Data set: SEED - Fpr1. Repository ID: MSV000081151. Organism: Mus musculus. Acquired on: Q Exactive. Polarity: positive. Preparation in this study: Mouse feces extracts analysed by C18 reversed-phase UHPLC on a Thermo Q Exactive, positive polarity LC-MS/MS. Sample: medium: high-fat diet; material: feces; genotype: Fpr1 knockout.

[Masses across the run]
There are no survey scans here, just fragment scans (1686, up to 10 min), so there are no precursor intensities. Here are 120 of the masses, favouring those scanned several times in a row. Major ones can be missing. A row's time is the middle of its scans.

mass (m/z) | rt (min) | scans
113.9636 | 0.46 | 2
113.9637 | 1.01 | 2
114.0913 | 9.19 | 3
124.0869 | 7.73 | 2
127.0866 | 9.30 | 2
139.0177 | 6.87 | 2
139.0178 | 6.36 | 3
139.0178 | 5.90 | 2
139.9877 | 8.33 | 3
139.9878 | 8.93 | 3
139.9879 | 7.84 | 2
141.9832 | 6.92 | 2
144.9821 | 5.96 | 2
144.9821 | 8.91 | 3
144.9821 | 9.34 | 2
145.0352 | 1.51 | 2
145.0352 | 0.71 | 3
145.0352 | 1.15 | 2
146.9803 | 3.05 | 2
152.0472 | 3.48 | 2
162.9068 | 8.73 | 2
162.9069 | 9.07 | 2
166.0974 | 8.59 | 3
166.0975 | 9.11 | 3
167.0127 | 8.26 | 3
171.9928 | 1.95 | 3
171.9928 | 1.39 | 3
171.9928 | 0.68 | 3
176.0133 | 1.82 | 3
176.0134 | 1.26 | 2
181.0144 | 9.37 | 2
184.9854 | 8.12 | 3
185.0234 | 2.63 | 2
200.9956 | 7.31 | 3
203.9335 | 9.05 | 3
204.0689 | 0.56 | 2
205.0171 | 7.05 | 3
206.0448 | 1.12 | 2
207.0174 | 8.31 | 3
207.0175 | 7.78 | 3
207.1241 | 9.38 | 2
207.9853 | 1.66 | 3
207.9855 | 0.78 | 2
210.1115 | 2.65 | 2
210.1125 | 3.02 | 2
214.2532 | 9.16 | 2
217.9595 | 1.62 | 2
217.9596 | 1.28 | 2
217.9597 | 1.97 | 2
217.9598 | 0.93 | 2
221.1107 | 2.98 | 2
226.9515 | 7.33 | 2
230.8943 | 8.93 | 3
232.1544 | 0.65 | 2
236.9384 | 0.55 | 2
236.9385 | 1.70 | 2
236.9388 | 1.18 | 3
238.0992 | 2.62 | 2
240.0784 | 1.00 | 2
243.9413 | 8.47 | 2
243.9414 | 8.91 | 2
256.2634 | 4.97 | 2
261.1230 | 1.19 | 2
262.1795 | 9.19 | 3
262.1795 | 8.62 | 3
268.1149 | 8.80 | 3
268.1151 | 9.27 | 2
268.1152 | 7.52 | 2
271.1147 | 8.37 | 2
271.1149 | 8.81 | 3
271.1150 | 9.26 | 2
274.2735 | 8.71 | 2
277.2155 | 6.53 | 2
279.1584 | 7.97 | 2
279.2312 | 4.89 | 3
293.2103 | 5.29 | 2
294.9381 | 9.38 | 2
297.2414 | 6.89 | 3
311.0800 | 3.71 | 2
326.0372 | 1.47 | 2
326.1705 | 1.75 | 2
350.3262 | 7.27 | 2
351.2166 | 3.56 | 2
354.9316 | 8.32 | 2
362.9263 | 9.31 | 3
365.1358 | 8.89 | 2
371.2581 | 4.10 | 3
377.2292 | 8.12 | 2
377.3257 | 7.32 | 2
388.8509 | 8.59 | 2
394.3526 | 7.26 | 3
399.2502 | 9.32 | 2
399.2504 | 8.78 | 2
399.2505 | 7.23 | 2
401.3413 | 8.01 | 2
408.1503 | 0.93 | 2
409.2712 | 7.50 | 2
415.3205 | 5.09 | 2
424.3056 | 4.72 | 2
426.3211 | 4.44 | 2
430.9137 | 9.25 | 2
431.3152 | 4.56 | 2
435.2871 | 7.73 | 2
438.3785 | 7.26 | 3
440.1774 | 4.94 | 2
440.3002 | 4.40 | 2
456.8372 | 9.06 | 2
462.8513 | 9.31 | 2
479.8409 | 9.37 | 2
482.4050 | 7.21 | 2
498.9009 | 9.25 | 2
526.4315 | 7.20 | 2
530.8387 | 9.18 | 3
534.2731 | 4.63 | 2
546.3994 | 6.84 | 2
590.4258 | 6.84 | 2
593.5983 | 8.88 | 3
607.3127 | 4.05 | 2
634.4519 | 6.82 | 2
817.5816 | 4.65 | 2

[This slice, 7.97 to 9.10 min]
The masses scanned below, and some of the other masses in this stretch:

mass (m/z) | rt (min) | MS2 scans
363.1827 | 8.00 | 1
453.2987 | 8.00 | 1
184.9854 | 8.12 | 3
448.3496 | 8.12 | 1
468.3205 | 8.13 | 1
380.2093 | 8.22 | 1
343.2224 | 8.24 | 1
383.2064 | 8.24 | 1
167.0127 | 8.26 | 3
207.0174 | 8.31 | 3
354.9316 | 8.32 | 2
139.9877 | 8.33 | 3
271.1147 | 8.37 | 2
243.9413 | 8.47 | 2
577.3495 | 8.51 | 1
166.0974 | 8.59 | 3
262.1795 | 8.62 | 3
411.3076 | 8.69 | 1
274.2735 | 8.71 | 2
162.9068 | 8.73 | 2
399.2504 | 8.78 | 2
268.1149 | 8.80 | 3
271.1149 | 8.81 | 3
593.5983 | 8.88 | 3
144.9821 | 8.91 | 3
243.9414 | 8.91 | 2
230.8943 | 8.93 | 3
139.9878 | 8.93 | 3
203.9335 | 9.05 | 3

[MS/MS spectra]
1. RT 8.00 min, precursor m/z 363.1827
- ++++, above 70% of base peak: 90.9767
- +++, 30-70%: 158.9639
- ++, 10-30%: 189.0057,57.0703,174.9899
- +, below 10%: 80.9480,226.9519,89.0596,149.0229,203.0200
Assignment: Fragments with one fitting formula: 89.0596 C4H9O2+, 57.0703 C4H9+. No formula scored well. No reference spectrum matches.

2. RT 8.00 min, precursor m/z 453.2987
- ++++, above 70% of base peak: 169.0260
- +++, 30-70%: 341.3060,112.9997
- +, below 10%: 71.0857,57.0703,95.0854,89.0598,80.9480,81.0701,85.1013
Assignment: Tentatively CCCCCCCCCCCCCCCCCC(=O)OCC(O)COP(=O)(O)OC or a related isomer (C22H45O7P, [M+H]+).
Peaks:
  57.0703 C4H9+
  71.0857 C5H11+
  89.0598 C4H9O2+
  95.0854 C7H11+
  112.9997 CH6O4P+
  169.0260 C4H10O5P+
  341.3060 C21H41O3+

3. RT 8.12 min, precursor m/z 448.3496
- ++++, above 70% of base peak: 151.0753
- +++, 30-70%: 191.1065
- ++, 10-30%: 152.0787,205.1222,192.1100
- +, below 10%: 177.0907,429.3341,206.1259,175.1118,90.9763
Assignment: Likely formula C28H46O4 ([M+H]+, ion C28H47O4+). Class: Prenol lipids. The selected precursor is its M+1 isotope peak.

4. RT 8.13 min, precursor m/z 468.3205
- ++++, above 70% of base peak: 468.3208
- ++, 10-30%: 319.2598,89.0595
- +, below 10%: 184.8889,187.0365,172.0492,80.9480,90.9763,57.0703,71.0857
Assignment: Fragments with one fitting formula: 89.0595 C4H9O2+, 71.0857 C5H11+, 57.0703 C4H9+. Commonly read as 89.0595 (polyethylene glycol unit), though other structures fit. No formula scored well. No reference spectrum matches.

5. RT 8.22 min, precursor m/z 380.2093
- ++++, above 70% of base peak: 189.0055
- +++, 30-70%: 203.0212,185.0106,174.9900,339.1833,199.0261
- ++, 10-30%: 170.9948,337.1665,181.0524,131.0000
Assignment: Reads as metal adduct ion.

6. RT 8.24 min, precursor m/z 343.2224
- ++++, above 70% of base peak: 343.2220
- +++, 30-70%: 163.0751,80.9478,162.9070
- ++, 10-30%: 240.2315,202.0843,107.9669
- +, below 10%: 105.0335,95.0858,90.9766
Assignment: Fragments with one fitting formula: 95.0858 C7H11+. No formula scored well. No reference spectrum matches.

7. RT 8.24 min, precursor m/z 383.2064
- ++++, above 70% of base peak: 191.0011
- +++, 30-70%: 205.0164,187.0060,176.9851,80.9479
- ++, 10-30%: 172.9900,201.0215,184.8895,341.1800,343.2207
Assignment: No formula scored well. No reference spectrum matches.

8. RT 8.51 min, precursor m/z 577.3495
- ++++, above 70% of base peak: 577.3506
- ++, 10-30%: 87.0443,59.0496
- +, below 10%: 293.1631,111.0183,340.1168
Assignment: Likely formula C34H50O6 ([M+Na]+, ion C34H50NaO6+). This ion alone may not settle the call.
Peaks:
  59.0496 C3H7O+
  87.0443 C4H7O2+
  577.3506 precursor

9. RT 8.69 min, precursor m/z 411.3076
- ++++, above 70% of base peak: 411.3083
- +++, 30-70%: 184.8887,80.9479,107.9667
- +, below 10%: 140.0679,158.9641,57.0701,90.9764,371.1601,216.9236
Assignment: Composition C22H44NaO5+; not identified further. This ion alone may not settle the call.

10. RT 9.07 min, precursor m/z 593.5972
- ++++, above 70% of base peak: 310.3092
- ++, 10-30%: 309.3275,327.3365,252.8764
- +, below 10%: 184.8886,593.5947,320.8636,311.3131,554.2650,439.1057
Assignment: Likely CCCCCCCCCCCCCCCCCC(=O)NCCNC(=O)CCCCCCCCCCCCCCCCC or a close isomer (C38H76N2O2, [M+H]+). Class: Fatty Acyls.
Peaks:
  309.3275 C20H41N2+
  310.3092 C20H40NO+
  327.3365 C20H43N2O+
  593.5947 precursor

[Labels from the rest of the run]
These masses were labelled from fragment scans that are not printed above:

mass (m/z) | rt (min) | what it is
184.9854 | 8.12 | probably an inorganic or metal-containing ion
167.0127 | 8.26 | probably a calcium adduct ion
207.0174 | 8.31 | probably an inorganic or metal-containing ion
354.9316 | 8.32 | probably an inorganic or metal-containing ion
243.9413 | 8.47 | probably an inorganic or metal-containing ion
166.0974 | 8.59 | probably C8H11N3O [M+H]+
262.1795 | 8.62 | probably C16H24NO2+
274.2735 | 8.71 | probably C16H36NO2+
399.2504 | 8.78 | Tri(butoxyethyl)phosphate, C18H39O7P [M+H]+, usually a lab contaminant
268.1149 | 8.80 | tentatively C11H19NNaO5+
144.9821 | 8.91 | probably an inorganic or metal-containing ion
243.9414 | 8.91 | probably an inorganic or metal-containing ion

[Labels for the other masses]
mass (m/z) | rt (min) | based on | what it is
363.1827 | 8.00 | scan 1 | unassigned
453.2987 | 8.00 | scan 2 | tentatively CCCCCCCCCCCCCCCCCC(=O)OCC(O)COP(=O)(O)OC or an isomer, C22H45O7P [M+H]+
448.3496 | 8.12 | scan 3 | perhaps an isotope peak of C28H47O4+
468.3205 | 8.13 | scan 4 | unassigned
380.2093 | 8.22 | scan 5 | probably a metal adduct ion
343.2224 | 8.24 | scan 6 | unassigned
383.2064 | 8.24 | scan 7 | unassigned
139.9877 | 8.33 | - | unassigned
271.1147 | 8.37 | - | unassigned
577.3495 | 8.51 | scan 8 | probably C34H50O6 [M+Na]+
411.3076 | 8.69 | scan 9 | probably C22H44NaO5+
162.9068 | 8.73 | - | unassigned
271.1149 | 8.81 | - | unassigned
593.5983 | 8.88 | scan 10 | likely CCCCCCCCCCCCCCCCCC(=O)NCCNC(=O)CCCCCCCCCCCCCCCCC or an isomer, C38H76N2O2 [M+H]+, usually a lab contaminant
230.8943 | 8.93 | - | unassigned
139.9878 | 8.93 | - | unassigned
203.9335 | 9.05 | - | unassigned